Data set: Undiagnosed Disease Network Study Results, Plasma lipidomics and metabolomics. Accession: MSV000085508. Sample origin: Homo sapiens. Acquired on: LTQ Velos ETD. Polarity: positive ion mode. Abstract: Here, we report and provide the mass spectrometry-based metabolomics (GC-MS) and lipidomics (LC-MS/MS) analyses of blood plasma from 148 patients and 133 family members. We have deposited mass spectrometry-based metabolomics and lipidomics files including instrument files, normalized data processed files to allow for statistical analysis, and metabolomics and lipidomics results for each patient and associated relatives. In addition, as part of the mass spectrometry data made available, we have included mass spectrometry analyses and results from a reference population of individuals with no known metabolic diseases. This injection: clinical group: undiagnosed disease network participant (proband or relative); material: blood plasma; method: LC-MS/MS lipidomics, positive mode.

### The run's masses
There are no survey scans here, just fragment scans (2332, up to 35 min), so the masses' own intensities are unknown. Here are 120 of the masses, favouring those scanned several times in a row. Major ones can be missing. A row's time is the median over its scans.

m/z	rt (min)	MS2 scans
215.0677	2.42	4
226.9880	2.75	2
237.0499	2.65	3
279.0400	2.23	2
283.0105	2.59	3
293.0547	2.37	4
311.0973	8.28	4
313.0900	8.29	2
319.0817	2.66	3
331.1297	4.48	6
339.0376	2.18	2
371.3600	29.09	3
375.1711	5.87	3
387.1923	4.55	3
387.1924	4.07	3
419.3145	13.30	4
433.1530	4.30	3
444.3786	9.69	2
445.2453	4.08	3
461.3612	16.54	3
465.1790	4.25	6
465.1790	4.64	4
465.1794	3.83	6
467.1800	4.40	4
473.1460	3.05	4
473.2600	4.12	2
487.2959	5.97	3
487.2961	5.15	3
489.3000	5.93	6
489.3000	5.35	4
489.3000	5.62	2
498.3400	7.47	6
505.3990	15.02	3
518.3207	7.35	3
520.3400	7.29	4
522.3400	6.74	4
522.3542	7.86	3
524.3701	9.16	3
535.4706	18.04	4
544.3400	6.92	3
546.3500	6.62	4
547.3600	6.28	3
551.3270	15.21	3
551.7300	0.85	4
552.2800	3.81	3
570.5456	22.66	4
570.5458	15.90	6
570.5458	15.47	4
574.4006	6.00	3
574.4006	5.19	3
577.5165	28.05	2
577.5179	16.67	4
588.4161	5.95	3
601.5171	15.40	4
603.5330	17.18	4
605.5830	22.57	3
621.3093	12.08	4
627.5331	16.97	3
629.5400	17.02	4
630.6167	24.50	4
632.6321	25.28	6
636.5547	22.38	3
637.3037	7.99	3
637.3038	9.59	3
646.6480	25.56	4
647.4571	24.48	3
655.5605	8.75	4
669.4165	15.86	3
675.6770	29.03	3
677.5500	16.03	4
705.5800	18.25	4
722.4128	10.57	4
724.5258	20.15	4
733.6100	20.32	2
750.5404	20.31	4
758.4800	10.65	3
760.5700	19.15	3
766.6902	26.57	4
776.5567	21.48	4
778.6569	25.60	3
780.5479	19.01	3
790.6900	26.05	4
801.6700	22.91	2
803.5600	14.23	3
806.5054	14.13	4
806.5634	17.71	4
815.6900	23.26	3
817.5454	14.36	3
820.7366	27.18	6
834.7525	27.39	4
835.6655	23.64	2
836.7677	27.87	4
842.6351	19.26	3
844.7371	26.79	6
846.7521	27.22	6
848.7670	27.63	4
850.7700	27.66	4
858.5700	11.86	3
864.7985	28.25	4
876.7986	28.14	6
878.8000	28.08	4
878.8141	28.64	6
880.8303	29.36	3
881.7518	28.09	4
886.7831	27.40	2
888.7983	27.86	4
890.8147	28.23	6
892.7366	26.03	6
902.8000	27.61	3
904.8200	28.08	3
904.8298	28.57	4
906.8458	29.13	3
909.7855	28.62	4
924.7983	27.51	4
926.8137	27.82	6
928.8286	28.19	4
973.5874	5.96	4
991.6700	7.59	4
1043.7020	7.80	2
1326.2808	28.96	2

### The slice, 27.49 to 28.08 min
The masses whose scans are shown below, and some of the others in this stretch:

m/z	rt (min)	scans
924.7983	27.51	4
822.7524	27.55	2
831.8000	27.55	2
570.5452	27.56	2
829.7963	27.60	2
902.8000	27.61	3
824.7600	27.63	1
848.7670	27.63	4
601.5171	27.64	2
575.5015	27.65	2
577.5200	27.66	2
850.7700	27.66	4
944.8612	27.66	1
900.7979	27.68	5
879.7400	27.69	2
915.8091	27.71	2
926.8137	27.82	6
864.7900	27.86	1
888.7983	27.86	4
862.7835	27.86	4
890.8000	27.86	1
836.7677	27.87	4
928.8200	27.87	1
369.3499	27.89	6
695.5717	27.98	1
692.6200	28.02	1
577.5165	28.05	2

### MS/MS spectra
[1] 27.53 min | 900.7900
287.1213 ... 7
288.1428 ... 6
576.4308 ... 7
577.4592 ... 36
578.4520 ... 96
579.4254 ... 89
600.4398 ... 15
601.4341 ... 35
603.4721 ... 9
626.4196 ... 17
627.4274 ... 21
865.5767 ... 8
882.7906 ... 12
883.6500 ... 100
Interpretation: Tentative composition C57H104NO6+. The selected precursor is its M+2 isotope peak.

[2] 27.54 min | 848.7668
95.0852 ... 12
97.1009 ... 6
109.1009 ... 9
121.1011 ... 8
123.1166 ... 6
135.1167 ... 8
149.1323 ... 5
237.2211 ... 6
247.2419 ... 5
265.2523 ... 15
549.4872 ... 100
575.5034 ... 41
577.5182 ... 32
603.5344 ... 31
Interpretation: triacylglycerol; TG 50:2; C53H98O6; [M+NH4]+.
Fragment ions:
  m/z 603.5344 C39H71O4+
  m/z 577.5182 C37H69O4+
  m/z 575.5034 C37H67O4+
  m/z 549.4872 C35H65O4+
  m/z 265.2523 C18H33O+
  m/z 247.2419 C18H31+
  m/z 237.2211 C16H29O+
  m/z 149.1323 C11H17+
  m/z 135.1167 C10H15+
  m/z 123.1166 C9H15+
  m/z 121.1011 C9H13+
  m/z 109.1009 C8H13+
  m/z 97.1009 C7H13+
  m/z 95.0852 C7H11+

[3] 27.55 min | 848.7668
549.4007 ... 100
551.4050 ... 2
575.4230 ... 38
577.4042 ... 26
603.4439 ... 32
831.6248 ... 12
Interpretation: Ion formula C53H102NO6+; adduct and structure open. A better scan would help confirm this. Much of the strong signal is not assigned to this ion.

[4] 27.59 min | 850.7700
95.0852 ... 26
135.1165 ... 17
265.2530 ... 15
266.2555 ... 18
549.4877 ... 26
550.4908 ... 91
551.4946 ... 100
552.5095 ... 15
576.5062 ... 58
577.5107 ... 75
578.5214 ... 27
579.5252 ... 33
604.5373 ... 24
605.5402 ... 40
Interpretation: Tentative composition C53H102NO6+. The selected precursor is its M+2 isotope peak.

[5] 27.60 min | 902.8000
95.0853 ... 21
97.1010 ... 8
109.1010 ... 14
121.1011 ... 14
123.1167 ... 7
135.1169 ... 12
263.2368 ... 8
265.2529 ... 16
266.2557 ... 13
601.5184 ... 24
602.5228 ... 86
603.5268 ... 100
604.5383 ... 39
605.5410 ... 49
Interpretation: By mass alone: 135.1169 C10H15+, 123.1167 C9H15+, 121.1011 C9H13+, 109.1010 C8H13+, 97.1010 C7H13+, 95.0853 C7H11+.

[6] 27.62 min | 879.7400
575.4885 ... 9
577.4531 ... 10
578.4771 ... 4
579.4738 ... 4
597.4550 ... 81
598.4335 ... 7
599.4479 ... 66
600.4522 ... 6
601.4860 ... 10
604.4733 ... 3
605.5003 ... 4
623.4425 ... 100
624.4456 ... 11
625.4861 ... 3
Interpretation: Tentative composition C57H99O6+. A better scan would help confirm this.

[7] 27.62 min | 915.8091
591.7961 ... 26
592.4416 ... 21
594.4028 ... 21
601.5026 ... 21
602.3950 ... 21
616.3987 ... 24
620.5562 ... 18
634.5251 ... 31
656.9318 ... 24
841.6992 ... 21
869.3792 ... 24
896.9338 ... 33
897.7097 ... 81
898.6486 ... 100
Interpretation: Tentative composition C57H107N2O6+. This ion alone may not settle the call. Much of the strong signal is not assigned to this ion.

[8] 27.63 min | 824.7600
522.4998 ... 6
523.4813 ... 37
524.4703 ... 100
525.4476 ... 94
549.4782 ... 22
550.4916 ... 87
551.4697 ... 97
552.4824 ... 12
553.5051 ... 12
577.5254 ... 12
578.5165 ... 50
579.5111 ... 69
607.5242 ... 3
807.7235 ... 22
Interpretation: Tentative composition C51H100NO6+. The selected precursor is its M+2 isotope peak.

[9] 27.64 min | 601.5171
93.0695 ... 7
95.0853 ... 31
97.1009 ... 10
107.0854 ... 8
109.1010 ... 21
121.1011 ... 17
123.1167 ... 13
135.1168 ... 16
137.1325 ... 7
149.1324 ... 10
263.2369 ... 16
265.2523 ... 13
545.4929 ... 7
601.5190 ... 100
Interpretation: Tentative composition C39H69O4+. Confidence 0.85.
Fragment ions:
  m/z 601.5190 C39H69O4+ (precursor)
  m/z 545.4929 C36H65O3+ (C3H4O lost)
  m/z 265.2523 C18H33O+
  m/z 263.2369 C18H31O+
  m/z 149.1324 C11H17+
  m/z 137.1325 C10H17+
  m/z 135.1168 C10H15+
  m/z 123.1167 C9H15+
  m/z 121.1011 C9H13+
  m/z 109.1010 C8H13+
  m/z 107.0854 C8H11+
  m/z 97.1009 C7H13+
  m/z 95.0853 C7H11+
  m/z 93.0695 C7H9+

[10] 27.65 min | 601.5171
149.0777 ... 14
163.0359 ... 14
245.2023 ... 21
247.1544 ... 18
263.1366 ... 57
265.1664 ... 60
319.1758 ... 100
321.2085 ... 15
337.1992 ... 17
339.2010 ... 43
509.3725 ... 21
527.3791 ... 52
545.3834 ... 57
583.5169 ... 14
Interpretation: Tentative composition C39H69O4+. A better scan would help confirm this. Much of the strong signal is not assigned to this ion.

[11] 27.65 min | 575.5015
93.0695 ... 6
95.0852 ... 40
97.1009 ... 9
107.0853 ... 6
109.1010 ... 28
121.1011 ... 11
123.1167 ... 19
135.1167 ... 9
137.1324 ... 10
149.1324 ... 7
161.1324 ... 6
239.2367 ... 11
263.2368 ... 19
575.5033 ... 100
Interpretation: Ion formula C37H67O4+; adduct and structure open. Confidence 0.99. Likely class: Glycerolipids.
Fragment ions:
  m/z 575.5033 C37H67O4+ (precursor)
  m/z 263.2368 C18H31O+
  m/z 239.2367 C16H31O+
  m/z 161.1324 C12H17+
  m/z 149.1324 C11H17+
  m/z 137.1324 C10H17+
  m/z 135.1167 C10H15+
  m/z 123.1167 C9H15+
  m/z 121.1011 C9H13+
  m/z 109.1010 C8H13+
  m/z 107.0853 C8H11+
  m/z 97.1009 C7H13+
  m/z 95.0852 C7H11+
  m/z 93.0695 C7H9+

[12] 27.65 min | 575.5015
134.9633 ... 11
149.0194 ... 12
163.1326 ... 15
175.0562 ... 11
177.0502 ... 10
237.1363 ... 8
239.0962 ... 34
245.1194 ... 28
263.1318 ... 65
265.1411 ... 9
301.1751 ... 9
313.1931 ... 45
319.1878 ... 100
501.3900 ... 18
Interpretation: Ion formula C37H67O4+; adduct and structure open. A better scan would help confirm this. Much of the strong signal is not assigned to this ion.

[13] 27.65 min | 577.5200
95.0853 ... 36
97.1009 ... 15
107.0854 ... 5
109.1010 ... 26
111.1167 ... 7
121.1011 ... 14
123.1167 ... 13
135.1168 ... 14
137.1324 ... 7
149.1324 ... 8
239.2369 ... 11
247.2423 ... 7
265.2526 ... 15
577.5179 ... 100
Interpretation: Ion formula C37H69O4+; adduct and structure open. Confidence 1.00. Likely class: Glycerolipids.
Fragment ions:
  m/z 577.5179 C37H69O4+ (precursor)
  m/z 265.2526 C18H33O+
  m/z 247.2423 C18H31+
  m/z 239.2369 C16H31O+
  m/z 149.1324 C11H17+
  m/z 137.1324 C10H17+
  m/z 135.1168 C10H15+
  m/z 123.1167 C9H15+
  m/z 121.1011 C9H13+
  m/z 111.1167 C8H15+
  m/z 109.1010 C8H13+
  m/z 107.0854 C8H11+
  m/z 97.1009 C7H13+
  m/z 95.0853 C7H11+

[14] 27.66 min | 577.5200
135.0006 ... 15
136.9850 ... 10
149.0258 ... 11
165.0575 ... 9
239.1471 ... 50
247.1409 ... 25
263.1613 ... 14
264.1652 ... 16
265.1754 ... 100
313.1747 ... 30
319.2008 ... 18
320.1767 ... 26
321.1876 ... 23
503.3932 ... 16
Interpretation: Ion formula C37H69O4+; adduct and structure open. A better scan would help confirm this. Much of the strong signal is not assigned to this ion.

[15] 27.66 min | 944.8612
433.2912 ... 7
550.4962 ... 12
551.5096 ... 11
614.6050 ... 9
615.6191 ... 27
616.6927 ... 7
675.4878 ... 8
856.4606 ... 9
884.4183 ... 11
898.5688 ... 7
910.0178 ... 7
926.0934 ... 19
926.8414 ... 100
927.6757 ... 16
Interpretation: Tentative composition C60H114NO6+.

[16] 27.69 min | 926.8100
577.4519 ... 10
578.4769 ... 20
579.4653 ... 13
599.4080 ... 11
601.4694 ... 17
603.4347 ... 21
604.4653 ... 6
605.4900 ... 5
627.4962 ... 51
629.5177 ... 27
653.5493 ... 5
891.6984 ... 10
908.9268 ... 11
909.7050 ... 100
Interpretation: Ion formula C59H108NO6+; adduct and structure open. A better scan would help confirm this. Much of the strong signal is not assigned to this ion.

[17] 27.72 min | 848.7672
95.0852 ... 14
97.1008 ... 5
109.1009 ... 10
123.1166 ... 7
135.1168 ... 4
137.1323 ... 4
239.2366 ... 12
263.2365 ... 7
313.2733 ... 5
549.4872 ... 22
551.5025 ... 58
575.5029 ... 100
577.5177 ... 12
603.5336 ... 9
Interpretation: [M+NH4]+ of TG 50:2, C53H98O6 (rule-based lipid annotation).
Fragment ions:
  m/z 603.5336 C39H71O4+
  m/z 577.5177 C37H69O4+
  m/z 575.5029 C37H67O4+
  m/z 551.5025 C35H67O4+
  m/z 549.4872 C35H65O4+
  m/z 313.2733 C19H37O3+
  m/z 263.2365 C18H31O+
  m/z 239.2366 C16H31O+
  m/z 123.1166 C9H15+
  m/z 109.1009 C8H13+
  m/z 97.1008 C7H13+
  m/z 95.0852 C7H11+

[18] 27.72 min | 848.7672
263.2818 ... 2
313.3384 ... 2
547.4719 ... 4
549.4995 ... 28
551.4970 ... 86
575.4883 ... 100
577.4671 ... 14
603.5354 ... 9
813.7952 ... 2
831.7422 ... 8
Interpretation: Ion formula C53H102NO6+; adduct and structure open. Confidence 0.98. Likely class: Glycerolipids.
Fragment ions:
  m/z 831.7422 C53H99O6+ (NH3 lost)
  m/z 603.5354 C39H71O4+
  m/z 577.4671 C35H63NO5+•
  m/z 575.4883 C36H65NO4+•

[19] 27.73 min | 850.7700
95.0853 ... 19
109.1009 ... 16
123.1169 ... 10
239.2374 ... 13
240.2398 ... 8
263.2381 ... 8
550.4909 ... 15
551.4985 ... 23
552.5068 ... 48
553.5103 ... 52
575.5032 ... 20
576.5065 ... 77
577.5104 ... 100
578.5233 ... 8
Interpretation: Tentative composition C53H102NO6+. The selected precursor is its M+2 isotope peak.

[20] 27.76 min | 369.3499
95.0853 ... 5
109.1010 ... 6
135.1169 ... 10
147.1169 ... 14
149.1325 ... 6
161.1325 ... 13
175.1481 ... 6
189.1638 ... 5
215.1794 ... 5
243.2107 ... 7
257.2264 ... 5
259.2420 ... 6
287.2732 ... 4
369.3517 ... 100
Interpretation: Ion formula C27H45+; adduct and structure open. Confidence 1.00. Likely class: Steroids and steroid derivatives.
Fragment ions:
  m/z 369.3517 C27H45+ (precursor)
  m/z 287.2732 C21H35+ (C6H10 lost)
  m/z 259.2420 C19H31+ (C8H14 lost)
  m/z 257.2264 C19H29+ (C8H16 lost)
  m/z 243.2107 C18H27+ (C9H18 lost)
  m/z 215.1794 C16H23+ (C11H22 lost)
  m/z 189.1638 C14H21+ (C13H24 lost)
  m/z 175.1481 C13H19+ (C14H26 lost)
  m/z 161.1325 C12H17+
  m/z 149.1325 C11H17+
  m/z 147.1169 C11H15+
  m/z 135.1169 C10H15+
  m/z 109.1010 C8H13+
  m/z 95.0853 C7H11+

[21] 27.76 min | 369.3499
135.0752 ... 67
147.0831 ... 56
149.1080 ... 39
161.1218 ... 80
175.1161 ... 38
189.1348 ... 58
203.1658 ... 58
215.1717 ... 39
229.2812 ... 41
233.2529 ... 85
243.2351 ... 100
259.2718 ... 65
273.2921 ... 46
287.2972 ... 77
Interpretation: Tentative composition C27H45+. A better scan would help confirm this. Much of the strong signal is not assigned to this ion.

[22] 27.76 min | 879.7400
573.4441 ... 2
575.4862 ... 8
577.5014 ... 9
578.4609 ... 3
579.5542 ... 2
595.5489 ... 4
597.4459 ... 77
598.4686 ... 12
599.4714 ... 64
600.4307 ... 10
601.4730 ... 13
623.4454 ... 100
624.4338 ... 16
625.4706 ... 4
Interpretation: Tentative composition C55H100NaO6+. A better scan would help confirm this.

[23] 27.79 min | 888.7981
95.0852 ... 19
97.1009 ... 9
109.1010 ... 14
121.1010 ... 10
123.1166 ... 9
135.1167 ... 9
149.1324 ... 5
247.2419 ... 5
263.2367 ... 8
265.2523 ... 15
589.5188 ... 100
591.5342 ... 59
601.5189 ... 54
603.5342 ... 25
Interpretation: triacylglycerol; TG 53:3; C56H102O6; [M+NH4]+. Only the total of carbons and double bonds is known.
Fragment ions:
  m/z 603.5342 C39H71O4+
  m/z 601.5189 C39H69O4+
  m/z 591.5342 C38H71O4+
  m/z 589.5188 C38H69O4+
  m/z 265.2523 C18H33O+
  m/z 263.2367 C18H31O+
  m/z 247.2419 C18H31+
  m/z 149.1324 C11H17+
  m/z 135.1167 C10H15+
  m/z 123.1166 C9H15+
  m/z 121.1010 C9H13+
  m/z 109.1010 C8H13+
  m/z 97.1009 C7H13+
  m/z 95.0852 C7H11+

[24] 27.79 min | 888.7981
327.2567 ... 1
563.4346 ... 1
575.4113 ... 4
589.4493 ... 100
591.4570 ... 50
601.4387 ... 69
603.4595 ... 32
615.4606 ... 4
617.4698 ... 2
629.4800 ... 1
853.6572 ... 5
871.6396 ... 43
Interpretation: Ion formula C56H106NO6+; adduct and structure open. A better scan would help confirm this. Much of the strong signal is not assigned to this ion.

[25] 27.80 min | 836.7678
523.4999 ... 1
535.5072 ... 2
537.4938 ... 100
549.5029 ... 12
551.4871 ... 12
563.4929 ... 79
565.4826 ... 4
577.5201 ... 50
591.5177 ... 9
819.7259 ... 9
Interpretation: Ion formula C52H102NO6+; adduct and structure open. A better scan would help confirm this.

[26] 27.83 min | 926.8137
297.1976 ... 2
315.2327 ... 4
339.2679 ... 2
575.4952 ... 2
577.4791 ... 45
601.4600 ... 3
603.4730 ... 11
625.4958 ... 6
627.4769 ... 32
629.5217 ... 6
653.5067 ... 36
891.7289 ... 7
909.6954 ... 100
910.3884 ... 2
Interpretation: Tentative composition C59H108NO6+. A better scan would help confirm this. Much of the strong signal is not assigned to this ion.

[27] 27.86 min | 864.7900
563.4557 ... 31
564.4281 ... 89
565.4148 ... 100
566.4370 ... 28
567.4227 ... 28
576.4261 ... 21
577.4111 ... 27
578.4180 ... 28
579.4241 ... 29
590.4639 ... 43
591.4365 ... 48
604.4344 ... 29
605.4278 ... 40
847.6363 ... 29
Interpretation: Tentative composition C54H104NO6+. The selected precursor is its M+2 isotope peak.

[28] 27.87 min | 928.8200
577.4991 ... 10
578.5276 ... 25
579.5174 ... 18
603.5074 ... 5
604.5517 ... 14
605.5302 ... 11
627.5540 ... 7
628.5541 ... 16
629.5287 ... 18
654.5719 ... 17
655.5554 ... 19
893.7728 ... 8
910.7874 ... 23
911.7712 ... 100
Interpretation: Ion formula C59H108NO6+; adduct and structure open. The selected precursor is its M+2 isotope peak.

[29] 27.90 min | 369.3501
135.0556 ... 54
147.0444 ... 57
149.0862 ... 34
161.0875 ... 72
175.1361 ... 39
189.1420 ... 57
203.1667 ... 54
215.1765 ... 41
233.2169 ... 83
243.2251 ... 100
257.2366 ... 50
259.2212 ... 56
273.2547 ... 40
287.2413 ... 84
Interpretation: Ion formula C27H45+; adduct and structure open. A better scan would help confirm this. Much of the strong signal is not assigned to this ion.

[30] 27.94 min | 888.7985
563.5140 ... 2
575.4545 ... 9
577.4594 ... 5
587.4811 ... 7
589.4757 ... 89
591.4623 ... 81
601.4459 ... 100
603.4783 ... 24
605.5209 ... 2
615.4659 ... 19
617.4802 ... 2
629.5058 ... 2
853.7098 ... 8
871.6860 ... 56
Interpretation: Ion formula C56H106NO6+; adduct and structure open. A better scan would help confirm this. Much of the strong signal is not assigned to this ion.

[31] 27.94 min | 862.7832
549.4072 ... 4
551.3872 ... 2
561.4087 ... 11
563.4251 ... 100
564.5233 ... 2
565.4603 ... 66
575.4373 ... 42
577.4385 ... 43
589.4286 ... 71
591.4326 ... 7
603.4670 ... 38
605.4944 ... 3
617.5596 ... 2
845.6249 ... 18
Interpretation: Ion formula C54H104NO6+; adduct and structure open. A better scan would help confirm this. Much of the strong signal is not assigned to this ion.

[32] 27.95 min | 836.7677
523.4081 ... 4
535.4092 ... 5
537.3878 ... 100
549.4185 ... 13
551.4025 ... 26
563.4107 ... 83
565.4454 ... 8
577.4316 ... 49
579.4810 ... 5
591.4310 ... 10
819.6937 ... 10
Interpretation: Ion formula C52H102NO6+; adduct and structure open. A better scan would help confirm this. Much of the strong signal is not assigned to this ion.

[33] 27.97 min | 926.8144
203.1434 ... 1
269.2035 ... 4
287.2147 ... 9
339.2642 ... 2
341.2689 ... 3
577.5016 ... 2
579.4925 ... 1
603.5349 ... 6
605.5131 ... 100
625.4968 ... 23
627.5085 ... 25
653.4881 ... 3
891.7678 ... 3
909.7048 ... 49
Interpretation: Tentative composition C59H108NO6+.
Fragment ions:
  m/z 605.5131 C38H69O5+
  m/z 603.5349 C39H71O4+

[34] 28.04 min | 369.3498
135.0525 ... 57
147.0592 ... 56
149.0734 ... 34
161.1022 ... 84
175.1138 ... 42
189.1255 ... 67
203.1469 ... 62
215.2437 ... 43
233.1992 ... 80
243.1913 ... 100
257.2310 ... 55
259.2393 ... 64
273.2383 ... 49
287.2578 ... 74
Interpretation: Tentative composition C27H45+. A better scan would help confirm this. Much of the strong signal is not assigned to this ion.

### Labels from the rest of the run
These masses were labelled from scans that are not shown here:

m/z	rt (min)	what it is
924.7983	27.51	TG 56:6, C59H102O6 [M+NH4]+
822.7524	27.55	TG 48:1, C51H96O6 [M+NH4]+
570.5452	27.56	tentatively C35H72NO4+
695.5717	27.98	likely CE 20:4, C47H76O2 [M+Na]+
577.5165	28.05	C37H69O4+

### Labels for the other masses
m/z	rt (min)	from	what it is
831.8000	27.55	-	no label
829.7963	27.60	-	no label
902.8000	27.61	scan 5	no label
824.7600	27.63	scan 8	perhaps an isotope peak of C51H100NO6+
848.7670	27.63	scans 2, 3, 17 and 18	TG 50:2, C53H98O6 [M+NH4]+
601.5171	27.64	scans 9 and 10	tentatively C39H69O4+
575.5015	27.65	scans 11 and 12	C37H67O4+
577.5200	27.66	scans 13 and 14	C37H69O4+
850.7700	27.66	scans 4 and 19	perhaps an isotope peak of C53H102NO6+
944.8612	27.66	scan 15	tentatively C60H114NO6+
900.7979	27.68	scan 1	perhaps an isotope peak of C57H104NO6+
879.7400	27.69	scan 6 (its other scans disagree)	tentatively C57H99O6+
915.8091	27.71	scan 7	tentatively C57H107N2O6+ (the spectrum may be mixed)
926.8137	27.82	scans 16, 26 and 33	probably C59H108NO6+ (the spectrum may be mixed)
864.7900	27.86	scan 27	perhaps an isotope peak of C54H104NO6+
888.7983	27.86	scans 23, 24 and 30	TG 53:3, C56H102O6 [M+NH4]+
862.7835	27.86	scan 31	probably C54H104NO6+ (the spectrum may be mixed)
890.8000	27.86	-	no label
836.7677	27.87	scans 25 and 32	probably C52H102NO6+
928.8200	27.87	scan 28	perhaps an isotope peak of C59H108NO6+
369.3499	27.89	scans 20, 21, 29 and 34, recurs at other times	C27H45+ (perhaps background, or a peak's tail)
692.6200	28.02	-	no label